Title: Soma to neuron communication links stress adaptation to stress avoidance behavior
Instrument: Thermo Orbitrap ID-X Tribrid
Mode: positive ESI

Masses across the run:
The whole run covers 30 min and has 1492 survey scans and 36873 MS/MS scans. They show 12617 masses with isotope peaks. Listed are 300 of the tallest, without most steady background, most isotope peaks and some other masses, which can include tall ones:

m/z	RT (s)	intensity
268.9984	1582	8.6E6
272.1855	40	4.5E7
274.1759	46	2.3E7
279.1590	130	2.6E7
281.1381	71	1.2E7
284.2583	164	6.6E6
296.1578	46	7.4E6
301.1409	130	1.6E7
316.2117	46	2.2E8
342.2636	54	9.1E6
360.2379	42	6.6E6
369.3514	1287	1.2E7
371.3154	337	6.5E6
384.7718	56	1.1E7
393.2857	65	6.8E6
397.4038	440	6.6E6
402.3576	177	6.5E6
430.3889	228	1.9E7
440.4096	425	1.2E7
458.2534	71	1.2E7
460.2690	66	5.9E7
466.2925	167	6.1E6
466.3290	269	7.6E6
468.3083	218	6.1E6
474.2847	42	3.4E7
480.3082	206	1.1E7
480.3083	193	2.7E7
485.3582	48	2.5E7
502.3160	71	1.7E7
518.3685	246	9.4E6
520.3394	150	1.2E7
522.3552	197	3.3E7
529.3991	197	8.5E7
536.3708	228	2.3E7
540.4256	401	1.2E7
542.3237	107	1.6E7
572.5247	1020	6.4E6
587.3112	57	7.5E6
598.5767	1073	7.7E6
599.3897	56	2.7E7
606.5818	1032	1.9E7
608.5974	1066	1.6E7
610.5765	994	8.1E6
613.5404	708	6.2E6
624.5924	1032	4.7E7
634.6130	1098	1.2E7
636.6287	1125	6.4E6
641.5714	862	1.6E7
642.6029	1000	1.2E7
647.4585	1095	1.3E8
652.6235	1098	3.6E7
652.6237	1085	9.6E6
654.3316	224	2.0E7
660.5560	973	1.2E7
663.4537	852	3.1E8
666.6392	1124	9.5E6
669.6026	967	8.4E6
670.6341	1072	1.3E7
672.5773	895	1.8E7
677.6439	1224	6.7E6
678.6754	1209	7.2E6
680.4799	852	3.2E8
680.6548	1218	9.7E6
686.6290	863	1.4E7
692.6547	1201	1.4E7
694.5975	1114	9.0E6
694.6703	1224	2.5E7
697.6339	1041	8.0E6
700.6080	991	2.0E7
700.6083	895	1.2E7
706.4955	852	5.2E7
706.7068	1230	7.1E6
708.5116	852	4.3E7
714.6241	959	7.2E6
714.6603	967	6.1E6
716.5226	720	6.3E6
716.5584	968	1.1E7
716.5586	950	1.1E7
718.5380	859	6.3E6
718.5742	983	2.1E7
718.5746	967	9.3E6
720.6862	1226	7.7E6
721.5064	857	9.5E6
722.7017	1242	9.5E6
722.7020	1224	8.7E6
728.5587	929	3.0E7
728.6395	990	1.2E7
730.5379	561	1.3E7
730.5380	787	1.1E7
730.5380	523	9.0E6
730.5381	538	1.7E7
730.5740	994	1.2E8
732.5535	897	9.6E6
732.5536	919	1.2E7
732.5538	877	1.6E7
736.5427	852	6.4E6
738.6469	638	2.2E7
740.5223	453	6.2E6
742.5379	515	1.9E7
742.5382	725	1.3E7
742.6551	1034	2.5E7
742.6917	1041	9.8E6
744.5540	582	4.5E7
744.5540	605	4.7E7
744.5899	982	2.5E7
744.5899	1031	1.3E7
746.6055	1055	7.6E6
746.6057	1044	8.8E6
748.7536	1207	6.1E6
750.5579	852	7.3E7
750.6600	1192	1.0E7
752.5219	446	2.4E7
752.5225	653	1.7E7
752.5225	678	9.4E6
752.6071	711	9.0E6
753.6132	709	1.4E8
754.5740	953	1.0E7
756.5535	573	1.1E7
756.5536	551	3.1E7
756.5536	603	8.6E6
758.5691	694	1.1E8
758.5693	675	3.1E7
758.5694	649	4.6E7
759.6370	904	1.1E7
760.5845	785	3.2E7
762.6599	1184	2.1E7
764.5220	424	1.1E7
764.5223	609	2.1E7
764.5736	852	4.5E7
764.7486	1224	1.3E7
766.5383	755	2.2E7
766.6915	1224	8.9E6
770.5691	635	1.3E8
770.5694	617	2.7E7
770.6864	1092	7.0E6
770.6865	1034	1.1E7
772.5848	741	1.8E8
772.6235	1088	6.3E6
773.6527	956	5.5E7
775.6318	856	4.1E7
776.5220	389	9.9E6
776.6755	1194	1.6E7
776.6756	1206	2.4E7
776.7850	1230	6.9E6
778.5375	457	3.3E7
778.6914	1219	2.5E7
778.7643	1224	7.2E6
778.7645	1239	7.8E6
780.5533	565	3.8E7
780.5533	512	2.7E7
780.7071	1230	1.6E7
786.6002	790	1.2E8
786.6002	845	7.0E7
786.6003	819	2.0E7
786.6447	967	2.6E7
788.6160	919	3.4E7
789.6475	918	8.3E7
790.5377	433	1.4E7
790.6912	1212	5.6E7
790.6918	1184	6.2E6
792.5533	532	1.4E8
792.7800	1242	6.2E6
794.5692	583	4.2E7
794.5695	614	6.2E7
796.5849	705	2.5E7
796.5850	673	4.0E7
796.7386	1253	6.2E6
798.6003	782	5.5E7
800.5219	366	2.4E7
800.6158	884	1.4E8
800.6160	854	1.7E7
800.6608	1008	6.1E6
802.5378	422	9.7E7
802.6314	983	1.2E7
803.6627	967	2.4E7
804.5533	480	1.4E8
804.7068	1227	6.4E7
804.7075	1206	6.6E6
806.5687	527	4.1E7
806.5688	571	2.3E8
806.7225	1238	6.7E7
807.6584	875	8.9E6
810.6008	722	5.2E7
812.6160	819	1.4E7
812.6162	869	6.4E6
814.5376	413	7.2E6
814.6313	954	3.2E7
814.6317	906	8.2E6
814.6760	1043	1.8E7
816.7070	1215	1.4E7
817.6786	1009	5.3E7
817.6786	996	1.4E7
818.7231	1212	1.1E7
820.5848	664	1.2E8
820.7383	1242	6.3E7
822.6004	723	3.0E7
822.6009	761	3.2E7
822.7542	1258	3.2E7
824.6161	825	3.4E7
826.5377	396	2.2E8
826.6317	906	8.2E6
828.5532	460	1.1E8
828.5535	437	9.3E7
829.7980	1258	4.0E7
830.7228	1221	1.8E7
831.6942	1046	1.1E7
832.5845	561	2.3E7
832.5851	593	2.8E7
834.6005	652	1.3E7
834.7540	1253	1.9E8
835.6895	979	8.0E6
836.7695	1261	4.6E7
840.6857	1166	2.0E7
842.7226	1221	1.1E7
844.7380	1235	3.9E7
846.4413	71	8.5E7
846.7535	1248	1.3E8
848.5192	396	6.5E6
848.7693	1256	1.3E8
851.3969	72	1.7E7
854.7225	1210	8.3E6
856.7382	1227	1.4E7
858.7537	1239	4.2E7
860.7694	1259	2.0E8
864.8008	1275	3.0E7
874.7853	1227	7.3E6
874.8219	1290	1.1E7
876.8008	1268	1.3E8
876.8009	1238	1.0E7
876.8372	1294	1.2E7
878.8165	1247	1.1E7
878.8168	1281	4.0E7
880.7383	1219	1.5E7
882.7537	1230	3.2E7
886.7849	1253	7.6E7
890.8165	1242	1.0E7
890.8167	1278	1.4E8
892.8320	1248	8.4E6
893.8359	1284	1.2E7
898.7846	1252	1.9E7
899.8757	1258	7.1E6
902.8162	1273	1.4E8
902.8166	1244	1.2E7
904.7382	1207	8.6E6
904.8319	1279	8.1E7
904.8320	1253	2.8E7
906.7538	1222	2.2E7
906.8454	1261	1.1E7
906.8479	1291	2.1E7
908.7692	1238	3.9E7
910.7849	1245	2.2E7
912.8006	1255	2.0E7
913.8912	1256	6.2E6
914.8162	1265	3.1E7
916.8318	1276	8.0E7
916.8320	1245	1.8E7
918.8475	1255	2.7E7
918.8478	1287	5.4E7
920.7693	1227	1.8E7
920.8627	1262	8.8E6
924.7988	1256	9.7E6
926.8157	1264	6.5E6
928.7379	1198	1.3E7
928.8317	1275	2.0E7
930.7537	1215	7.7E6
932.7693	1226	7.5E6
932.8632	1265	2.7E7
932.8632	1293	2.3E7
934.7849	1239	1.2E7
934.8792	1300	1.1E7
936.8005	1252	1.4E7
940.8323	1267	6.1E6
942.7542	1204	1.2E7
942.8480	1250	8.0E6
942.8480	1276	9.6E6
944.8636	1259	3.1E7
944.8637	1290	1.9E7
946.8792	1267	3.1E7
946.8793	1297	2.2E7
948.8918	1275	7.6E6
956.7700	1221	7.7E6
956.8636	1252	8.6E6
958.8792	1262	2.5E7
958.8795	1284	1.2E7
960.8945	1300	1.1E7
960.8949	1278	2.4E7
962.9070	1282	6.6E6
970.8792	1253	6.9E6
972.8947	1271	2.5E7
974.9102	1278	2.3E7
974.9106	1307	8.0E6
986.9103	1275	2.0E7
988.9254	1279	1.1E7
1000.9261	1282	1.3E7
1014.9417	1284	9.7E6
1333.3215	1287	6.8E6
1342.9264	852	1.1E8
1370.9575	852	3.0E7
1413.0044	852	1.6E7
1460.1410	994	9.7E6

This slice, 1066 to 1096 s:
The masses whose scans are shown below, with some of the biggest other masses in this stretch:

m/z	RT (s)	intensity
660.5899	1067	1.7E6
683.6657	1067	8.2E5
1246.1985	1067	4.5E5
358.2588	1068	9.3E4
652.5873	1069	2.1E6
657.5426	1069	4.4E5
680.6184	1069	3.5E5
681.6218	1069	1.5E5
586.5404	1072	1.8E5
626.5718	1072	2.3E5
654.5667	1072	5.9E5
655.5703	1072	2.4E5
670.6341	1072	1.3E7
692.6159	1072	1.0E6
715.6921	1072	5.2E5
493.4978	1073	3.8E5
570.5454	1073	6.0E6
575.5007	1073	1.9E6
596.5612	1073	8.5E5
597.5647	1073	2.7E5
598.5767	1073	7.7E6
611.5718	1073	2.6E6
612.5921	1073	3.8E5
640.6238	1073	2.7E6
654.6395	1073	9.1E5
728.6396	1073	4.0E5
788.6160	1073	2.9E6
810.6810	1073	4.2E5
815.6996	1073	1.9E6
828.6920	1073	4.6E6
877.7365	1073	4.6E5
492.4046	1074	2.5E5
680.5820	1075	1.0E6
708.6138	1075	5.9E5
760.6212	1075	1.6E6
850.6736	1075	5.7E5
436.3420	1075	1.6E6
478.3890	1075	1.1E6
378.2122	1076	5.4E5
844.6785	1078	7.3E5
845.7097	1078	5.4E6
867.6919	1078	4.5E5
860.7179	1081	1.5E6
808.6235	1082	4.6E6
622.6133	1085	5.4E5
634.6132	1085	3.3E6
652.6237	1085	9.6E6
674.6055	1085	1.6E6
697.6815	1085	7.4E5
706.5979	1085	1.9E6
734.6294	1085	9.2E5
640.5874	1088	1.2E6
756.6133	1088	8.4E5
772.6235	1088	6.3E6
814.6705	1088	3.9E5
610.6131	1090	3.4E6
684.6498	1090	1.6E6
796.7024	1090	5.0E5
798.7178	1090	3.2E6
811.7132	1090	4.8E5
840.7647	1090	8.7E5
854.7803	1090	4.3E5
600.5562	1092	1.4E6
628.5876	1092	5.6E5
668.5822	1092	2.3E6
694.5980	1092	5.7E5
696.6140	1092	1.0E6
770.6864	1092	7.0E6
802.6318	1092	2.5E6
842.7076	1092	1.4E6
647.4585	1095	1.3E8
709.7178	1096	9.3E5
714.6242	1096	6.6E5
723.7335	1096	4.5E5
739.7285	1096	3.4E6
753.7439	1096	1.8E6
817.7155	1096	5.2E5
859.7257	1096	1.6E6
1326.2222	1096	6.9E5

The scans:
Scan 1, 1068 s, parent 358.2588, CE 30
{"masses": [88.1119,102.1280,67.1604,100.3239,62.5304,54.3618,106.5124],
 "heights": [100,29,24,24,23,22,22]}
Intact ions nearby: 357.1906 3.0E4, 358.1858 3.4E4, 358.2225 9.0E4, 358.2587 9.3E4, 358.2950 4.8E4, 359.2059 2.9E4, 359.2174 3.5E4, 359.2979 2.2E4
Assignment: Tentative composition C19H36NO5+. This scan alone may not settle the call. Confidence 0.71. The spectrum may be mixed.
Annotated peaks:
  88.1119 C5H14N+
  102.1280 C6H16N+

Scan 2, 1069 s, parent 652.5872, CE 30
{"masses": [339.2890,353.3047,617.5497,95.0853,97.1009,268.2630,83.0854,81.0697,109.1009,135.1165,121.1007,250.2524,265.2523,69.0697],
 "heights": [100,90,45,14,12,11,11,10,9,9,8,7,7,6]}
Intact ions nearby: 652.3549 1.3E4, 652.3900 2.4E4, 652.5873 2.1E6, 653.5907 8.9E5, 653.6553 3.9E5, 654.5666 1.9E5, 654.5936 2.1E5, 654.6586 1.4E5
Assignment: The fragments point to diacylglycerol: DG 18:1_19:1, C40H74O5, [M+NH4]+.
Annotated peaks:
  69.0697 C5H9+
  81.0697 C6H9+
  83.0854 C6H11+
  95.0853 C7H11+
  97.1009 C7H13+
  109.1009 C8H13+
  121.1007 C9H13+
  135.1165 C10H15+
  250.2524 C17H32N+
  265.2523 C18H33O+
  268.2630 C17H34NO+
  339.2890 C21H39O3+
  353.3047 C22H41O3+
  617.5497 C40H73O4+ (H2O + NH3 lost)

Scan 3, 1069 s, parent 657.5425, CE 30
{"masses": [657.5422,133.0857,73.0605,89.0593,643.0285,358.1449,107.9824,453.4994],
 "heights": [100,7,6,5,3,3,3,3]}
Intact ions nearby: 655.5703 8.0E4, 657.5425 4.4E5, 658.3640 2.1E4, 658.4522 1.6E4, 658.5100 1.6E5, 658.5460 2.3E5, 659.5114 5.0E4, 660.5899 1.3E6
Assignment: Elutes with scan 2, and the two masses fit one molecule, C40H74O5, as [M+NH4]+ there and [M+Na]+ here. That would make the ion C40H74NaO5+.

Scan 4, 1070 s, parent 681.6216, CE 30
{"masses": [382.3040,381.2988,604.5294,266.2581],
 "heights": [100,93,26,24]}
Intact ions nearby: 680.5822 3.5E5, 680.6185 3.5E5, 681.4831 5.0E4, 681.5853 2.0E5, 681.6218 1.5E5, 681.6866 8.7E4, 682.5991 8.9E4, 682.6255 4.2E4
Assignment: Tentative composition C42H82NO5+. The selected precursor is its M+1 isotope peak. The spectrum may be mixed.

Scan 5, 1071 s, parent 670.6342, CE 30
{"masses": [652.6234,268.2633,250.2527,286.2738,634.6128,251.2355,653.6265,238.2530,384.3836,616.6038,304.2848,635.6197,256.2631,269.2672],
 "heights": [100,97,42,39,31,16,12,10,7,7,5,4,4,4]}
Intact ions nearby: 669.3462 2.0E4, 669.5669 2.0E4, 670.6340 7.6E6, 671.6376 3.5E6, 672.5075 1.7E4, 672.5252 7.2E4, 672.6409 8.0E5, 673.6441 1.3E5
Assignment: C41H84NO5+; most likely C41H83NO5 as [M+H]+. No structure assigned. Confidence 0.99.
Annotated peaks:
  238.2530 C16H32N+
  250.2527 C17H32N+
  251.2355 C17H31O+
  268.2633 C17H34NO+
  286.2738 C17H36NO2+
  304.2848 C17H38NO3+
  384.3836 C24H50NO2+
  634.6128 C41H80NO3+ (2 H2O lost)
  652.6234 C41H82NO4+ (H2O lost)

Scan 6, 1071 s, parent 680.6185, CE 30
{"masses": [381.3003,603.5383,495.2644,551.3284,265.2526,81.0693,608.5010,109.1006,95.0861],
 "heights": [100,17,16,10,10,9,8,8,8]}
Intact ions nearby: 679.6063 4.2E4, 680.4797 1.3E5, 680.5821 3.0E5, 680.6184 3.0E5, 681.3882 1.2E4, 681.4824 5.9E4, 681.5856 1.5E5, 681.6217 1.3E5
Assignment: Tentative composition C42H82NO5+.
Annotated peaks:
  81.0693 C6H9+
  95.0861 C7H11+
  109.1006 C8H13+
  265.2526 C18H33O+
  381.3003 C23H41O4+

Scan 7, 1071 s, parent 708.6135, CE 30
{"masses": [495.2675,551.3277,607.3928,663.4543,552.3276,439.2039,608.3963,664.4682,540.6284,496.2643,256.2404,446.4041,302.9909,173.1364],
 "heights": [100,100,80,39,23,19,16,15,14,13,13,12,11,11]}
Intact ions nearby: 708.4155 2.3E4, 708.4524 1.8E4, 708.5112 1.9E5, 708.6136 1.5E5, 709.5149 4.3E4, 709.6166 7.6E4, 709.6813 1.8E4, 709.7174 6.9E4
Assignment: Tentative composition C43H82NO6+. The call may need more than this one scan. Much of the strong signal is not assigned to this ion. The spectrum may be mixed.

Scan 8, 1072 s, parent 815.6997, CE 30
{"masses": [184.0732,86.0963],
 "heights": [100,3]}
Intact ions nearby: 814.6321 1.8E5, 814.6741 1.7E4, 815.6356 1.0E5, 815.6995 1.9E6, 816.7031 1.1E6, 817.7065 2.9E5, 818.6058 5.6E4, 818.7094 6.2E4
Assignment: sphingomyelin; SM 42:1;O2; C47H95N2O6P; [M+H]+.
Annotated peaks:
  184.0732 C5H15NO4P+

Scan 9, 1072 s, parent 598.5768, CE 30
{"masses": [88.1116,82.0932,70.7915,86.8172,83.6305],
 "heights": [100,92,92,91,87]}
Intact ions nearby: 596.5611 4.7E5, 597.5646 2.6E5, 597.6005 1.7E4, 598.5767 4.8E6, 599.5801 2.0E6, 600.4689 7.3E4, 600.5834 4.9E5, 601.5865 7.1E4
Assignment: Tentative composition C37H76NO4+. This scan alone may not settle the call. Much of the strong signal is not assigned to this ion.

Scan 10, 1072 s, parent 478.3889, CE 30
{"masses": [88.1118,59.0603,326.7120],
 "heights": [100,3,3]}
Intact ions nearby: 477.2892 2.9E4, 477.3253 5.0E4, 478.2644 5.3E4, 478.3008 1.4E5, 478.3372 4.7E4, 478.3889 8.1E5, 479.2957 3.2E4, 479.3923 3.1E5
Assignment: Tentative composition C29H52NO4+. Confidence 0.89. Likely class: Steroids and steroid derivatives.
Annotated peaks:
  88.1118 C5H14N+

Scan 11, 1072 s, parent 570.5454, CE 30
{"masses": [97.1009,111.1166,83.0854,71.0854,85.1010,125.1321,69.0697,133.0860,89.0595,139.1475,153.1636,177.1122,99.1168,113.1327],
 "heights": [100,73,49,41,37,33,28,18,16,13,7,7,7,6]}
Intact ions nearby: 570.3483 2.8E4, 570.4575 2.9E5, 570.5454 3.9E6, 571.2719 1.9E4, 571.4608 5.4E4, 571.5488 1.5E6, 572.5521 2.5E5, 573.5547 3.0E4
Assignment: Ion formula C35H72NO4+; adduct and structure open. Confidence 0.95.
Annotated peaks:
  69.0697 C5H9+
  71.0854 C5H11+
  83.0854 C6H11+
  85.1010 C6H13+
  97.1009 C7H13+
  99.1168 C7H15+
  111.1166 C8H15+
  113.1327 C8H17+
  125.1321 C9H17+
  139.1475 C10H19+
  153.1636 C11H21+

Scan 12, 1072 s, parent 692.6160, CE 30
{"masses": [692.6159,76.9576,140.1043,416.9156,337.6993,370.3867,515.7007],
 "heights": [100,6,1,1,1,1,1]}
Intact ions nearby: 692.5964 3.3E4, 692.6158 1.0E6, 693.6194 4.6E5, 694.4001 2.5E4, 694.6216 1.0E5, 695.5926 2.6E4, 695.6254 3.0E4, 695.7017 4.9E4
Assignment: Elutes with scan 5, and together they fit one molecule, C41H83NO5, as [M+H]+ there and [M+Na]+ here. The ion is then C41H83NNaO5+.

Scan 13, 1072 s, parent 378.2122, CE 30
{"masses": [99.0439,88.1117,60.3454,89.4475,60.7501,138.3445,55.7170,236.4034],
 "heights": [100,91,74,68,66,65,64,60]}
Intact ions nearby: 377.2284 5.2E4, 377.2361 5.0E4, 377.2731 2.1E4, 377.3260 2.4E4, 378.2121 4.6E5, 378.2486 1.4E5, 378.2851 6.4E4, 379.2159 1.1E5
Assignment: Tentative composition C17H32NO8+. This scan alone may not settle the call. Much of the strong signal is not assigned to this ion.

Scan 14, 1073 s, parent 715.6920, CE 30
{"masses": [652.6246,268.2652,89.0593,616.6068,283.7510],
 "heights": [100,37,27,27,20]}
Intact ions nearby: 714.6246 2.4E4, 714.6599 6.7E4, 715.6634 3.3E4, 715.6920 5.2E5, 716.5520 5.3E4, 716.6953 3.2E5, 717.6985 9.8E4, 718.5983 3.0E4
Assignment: Tentative composition C43H91N2O5+. This scan alone may not settle the call.

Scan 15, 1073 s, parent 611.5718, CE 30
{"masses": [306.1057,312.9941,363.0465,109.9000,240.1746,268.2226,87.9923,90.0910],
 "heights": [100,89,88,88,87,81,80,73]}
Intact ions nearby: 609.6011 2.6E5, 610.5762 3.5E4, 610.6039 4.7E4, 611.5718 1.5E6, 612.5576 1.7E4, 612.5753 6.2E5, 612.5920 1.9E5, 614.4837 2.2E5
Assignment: Ion formula C37H75N2O4+; adduct and structure open. This ion alone may not settle the call. Much of the strong signal is not assigned to this ion.

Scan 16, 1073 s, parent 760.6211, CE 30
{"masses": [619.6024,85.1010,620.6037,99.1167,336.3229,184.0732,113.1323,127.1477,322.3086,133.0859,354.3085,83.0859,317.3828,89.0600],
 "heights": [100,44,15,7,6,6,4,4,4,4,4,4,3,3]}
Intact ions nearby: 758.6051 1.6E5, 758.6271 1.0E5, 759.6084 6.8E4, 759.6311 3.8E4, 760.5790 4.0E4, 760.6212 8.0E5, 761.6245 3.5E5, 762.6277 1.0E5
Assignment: Ion formula C43H87NO7P+; adduct and structure open. Confidence 0.97. Likely class: Glycerophospholipids.
Annotated peaks:
  85.1010 C6H13+
  99.1167 C7H15+
  113.1323 C8H17+
  184.0732 C5H15NO4P+
  619.6024 C41H79O3+

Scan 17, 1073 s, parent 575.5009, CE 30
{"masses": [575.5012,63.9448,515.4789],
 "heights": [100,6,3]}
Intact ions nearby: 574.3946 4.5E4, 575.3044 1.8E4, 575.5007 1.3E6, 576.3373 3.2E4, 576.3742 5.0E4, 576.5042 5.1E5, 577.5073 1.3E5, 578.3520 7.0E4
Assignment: Ion formula C35H68NaO4+; adduct and structure open. This ion alone may not settle the call.

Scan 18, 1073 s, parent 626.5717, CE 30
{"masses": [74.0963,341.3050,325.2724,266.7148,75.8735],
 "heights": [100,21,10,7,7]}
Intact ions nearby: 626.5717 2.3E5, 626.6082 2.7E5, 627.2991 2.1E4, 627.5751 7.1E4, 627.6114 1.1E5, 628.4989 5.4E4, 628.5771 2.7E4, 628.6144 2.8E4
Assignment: Ion formula C38H76NO5+; adduct and structure open. Confidence 1.00. Likely class: Glycerolipids.
Annotated peaks:
  325.2724 C20H37O3+
  341.3050 C21H41O3+

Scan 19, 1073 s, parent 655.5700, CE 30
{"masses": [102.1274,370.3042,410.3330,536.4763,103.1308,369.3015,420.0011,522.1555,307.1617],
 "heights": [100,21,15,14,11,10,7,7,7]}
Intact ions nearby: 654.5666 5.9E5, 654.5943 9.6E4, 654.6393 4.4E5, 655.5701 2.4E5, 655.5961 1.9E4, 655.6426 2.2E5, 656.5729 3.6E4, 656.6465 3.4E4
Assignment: Tentative composition C39H76NO6+. The selected precursor is its M+1 isotope peak. Confidence 0.71.

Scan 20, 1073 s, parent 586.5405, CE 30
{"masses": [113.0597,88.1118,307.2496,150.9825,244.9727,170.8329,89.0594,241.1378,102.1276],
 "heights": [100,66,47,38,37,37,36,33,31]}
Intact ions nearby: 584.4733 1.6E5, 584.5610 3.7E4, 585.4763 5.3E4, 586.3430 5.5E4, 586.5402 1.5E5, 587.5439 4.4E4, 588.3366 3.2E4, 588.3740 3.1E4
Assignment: Tentative composition C35H72NO5+. Confidence 0.85.
Annotated peaks:
  113.0597 C6H9O2+
  307.2496 C19H33NO2+•

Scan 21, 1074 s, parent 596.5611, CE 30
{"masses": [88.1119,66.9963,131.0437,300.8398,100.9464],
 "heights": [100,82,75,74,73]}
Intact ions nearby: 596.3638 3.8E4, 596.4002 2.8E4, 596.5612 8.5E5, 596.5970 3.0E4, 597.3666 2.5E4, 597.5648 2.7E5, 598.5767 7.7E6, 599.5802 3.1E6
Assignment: Tentative composition C37H74NO4+. Much of the strong signal is not assigned to this ion.

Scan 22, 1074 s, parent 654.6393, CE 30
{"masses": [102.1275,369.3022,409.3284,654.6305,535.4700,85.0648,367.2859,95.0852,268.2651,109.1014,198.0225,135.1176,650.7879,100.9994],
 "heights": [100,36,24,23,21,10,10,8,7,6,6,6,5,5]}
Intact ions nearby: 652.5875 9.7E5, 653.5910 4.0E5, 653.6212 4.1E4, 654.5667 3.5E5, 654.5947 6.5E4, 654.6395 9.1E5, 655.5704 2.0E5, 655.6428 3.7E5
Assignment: Tentative composition C41H84NO4+. This scan alone may not settle the call. Confidence 0.86.
Annotated peaks:
  85.0648 C5H9O+
  95.0852 C7H11+
  109.1014 C8H13+
  654.6305 C41H84NO4+ (precursor)

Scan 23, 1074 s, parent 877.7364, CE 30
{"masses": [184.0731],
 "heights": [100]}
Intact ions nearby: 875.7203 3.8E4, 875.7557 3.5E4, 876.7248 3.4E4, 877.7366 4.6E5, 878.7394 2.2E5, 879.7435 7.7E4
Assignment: Ion formula C49H102N2O8P+; adduct and structure open. Confidence 0.97.
Annotated peaks:
  184.0731 C5H15NO4P+

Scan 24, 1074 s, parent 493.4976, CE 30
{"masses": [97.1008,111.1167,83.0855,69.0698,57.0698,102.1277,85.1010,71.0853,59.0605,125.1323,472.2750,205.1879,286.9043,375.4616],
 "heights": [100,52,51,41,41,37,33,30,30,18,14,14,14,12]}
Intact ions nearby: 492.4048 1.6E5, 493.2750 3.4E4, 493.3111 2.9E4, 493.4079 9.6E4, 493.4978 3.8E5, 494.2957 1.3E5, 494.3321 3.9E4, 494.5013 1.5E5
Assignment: Fragments with one fitting formula: 125.1323 C9H17+, 111.1167 C8H15+, 102.1277 C6H16N+, 97.1008 C7H13+, 85.1010 C6H13+, 83.0855 C6H11+, 71.0853 C5H11+, 69.0698 C5H9+, 59.0605 C2H7N2+, 57.0698 C4H9+. The spectrum may be mixed.

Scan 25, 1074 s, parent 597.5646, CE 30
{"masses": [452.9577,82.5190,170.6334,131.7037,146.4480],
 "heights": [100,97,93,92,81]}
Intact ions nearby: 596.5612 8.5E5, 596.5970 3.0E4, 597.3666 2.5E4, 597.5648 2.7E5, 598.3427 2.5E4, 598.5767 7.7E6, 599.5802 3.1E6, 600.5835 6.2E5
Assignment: Tentative composition C37H74NO4+. The selected precursor is its M+1 isotope peak.

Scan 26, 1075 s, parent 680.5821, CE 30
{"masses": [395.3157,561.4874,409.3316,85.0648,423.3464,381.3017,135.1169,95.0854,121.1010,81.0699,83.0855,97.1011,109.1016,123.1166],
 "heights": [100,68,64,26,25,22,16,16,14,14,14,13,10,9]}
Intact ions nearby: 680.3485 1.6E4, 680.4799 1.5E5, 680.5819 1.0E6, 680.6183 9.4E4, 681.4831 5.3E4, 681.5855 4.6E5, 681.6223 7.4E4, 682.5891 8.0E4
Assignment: C41H78NO6+; most likely C41H74O6 as [M+NH4]+. No structure assigned. Confidence 0.97. Likely class: Glycerolipids.
Annotated peaks:
  81.0699 C6H9+
  83.0855 C6H11+
  85.0648 C5H9O+
  95.0854 C7H11+
  97.1011 C7H13+
  109.1016 C8H13+
  121.1010 C9H13+
  123.1166 C9H15+
  135.1169 C10H15+
  395.3157 C24H43O4+
  409.3316 C25H45O4+
  423.3464 C26H47O4+
  561.4874 C36H65O4+

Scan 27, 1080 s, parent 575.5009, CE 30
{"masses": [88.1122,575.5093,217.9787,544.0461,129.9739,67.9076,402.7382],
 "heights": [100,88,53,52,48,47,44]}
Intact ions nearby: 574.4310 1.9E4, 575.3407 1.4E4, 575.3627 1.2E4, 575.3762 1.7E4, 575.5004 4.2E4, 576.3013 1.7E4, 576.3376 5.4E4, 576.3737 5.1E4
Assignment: Reads as inorganic or metal-containing ion. Confidence 0.65. The spectrum may be mixed.

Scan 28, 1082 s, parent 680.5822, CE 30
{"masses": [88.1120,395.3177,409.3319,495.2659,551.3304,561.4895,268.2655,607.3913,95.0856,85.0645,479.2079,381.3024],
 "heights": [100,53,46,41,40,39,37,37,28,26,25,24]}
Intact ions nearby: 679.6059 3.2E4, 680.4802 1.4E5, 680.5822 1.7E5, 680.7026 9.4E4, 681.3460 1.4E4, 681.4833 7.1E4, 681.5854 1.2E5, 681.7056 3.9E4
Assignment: Ion formula C41H78NO6+; adduct and structure open. This scan alone may not settle the call. The spectrum may be mixed.

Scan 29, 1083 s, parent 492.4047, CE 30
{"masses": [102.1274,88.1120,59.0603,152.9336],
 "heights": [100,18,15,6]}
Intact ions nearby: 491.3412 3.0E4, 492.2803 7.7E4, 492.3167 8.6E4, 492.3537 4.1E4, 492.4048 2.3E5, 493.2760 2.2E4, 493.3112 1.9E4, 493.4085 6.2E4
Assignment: Tentative composition C30H54NO4+. Confidence 0.65. The spectrum may be mixed.
Annotated peaks:
  88.1120 C5H14N+
  102.1274 C6H16N+

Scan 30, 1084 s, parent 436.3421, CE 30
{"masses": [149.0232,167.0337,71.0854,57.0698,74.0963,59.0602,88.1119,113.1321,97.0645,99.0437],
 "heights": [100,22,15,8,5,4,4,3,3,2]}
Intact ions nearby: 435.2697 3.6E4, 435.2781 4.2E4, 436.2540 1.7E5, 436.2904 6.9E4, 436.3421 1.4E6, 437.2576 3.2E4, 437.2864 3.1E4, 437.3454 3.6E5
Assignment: C26H46NO4+; most likely C26H42O4 as [M+NH4]+. No structure assigned. Confidence 0.97. Likely class: Benzene and substituted derivatives.
Annotated peaks:
  57.0698 C4H9+
  71.0854 C5H11+
  149.0232 C8H5O3+
  167.0337 C8H7O4+

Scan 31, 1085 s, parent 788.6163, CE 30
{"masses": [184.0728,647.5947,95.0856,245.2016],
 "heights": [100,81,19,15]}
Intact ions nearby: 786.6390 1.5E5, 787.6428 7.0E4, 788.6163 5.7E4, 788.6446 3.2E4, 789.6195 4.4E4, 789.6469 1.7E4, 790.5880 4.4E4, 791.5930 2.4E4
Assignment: Ion formula C44H87NO8P+; adduct and structure open. Confidence 1.00. Likely class: Glycerophospholipids.
Annotated peaks:
  95.0856 C7H11+
  184.0728 C5H15NO4P+
  647.5947 C42H79O4+

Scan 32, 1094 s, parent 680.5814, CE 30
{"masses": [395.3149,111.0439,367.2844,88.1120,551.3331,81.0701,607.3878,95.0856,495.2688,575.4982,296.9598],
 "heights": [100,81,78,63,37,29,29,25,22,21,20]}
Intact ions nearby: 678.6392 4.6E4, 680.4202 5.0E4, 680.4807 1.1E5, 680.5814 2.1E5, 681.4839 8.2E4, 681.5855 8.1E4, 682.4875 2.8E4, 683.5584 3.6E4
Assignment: Ion formula C41H78NO6+; adduct and structure open. Confidence 0.97. Likely class: Glycerolipids.
Annotated peaks:
  81.0701 C6H9+
  95.0856 C7H11+
  111.0439 C6H7O2+
  367.2844 C22H39O4+
  395.3149 C24H43O4+

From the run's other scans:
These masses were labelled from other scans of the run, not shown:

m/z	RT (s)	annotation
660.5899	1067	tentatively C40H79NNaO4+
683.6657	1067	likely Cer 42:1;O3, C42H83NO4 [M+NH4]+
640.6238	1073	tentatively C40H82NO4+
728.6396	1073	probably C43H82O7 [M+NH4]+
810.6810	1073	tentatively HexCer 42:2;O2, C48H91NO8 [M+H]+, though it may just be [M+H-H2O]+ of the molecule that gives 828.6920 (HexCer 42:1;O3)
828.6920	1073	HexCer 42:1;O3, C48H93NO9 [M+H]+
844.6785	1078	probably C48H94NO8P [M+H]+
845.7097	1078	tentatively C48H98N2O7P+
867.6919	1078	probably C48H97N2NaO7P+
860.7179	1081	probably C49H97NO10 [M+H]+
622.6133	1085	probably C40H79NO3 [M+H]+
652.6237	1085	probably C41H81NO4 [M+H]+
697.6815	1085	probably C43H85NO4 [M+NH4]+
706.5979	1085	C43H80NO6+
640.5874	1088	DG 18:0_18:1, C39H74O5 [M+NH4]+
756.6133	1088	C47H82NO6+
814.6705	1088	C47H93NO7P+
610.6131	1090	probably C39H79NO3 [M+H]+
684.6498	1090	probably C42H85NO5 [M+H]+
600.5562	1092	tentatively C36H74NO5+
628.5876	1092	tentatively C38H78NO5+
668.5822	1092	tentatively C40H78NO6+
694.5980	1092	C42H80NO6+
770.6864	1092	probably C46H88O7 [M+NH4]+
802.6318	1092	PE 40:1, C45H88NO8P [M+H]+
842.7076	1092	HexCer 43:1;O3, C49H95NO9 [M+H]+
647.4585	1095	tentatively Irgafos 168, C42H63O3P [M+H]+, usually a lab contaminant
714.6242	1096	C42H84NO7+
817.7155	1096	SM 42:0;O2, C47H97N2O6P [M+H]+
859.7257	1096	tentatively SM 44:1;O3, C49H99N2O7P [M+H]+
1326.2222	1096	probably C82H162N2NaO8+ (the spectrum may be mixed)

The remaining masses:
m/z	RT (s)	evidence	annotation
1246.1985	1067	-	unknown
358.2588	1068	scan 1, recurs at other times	tentatively C19H36NO5+ (the spectrum may be mixed) (perhaps background, or a peak's tail)
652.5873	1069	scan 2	DG 18:1_19:1, C40H74O5 [M+NH4]+
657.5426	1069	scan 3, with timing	probably [M+Na]+ of the molecule that gives 652.5873 (DG 18:1_19:1)
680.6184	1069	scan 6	tentatively C42H82NO5+
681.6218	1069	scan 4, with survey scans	probably an isotope peak of 680.6184
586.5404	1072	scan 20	tentatively C35H72NO5+
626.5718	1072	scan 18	C38H76NO5+
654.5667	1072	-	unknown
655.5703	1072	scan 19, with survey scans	probably an isotope peak of 654.5667
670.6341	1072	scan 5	probably C41H83NO5 [M+H]+
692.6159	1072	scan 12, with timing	probably [M+Na]+ of the molecule that gives 670.6341 (C41H83NO5)
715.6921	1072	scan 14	tentatively C43H91N2O5+
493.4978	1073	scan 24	unknown
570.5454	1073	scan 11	C35H72NO4+
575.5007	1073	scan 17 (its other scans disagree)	probably C35H68NaO4+
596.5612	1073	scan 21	tentatively C37H74NO4+ (the spectrum may be mixed)
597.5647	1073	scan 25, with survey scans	probably an isotope peak of 596.5612
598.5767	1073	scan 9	tentatively C37H76NO4+ (the spectrum may be mixed)
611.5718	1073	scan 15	probably C37H75N2O4+ (the spectrum may be mixed)
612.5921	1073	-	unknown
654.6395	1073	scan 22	tentatively C41H84NO4+
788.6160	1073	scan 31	C44H87NO8P+
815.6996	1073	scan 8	SM 42:1;O2, C47H95N2O6P [M+H]+
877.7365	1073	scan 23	C49H102N2O8P+
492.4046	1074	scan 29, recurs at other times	tentatively C30H54NO4+ (the spectrum may be mixed) (perhaps background, or a peak's tail)
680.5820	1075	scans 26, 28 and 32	probably C41H74O6 [M+NH4]+
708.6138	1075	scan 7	tentatively C43H82NO6+ (the spectrum may be mixed)
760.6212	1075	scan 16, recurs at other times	C43H87NO7P+ (perhaps background, or a peak's tail)
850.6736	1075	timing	probably [M+Na]+ of the molecule that gives 828.6920 (HexCer 42:1;O3)
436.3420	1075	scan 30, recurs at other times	probably C26H42O4 [M+NH4]+ (perhaps background, or a peak's tail)
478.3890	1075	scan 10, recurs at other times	tentatively C29H52NO4+ (perhaps background, or a peak's tail)
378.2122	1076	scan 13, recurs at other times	tentatively C17H32NO8+ (the spectrum may be mixed) (perhaps background, or a peak's tail)
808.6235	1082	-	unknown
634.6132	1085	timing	probably [M+H-H2O]+ of the molecule that gives 652.6237 (C41H81NO4)
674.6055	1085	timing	probably [M+Na]+ of the molecule that gives 652.6237 (C41H81NO4)
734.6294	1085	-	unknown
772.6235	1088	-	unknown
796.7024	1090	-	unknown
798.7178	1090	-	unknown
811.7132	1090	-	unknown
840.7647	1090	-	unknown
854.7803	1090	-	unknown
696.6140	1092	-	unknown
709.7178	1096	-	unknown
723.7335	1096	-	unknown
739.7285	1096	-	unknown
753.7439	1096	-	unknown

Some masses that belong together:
- At 1069 s, 2 masses probably come from one molecule, DG 18:1_19:1 (C40H74O5): 652.5873 [M+NH4]+ and 657.5426 [M+Na]+.
- At 1072 s, 2 masses probably come from one molecule, C41H83NO5: 670.6341 [M+H]+ and 692.6159 [M+Na]+.
- At 1073 s, 2 masses probably come from one molecule, HexCer 42:1;O3 (C48H93NO9): 828.6920 [M+H]+ and 850.6736 [M+Na]+.
- At 1085 s, 3 masses probably come from one molecule, C41H81NO4: 652.6237 [M+H]+, 674.6055 [M+Na]+ and 634.6132 [M+H-H2O]+.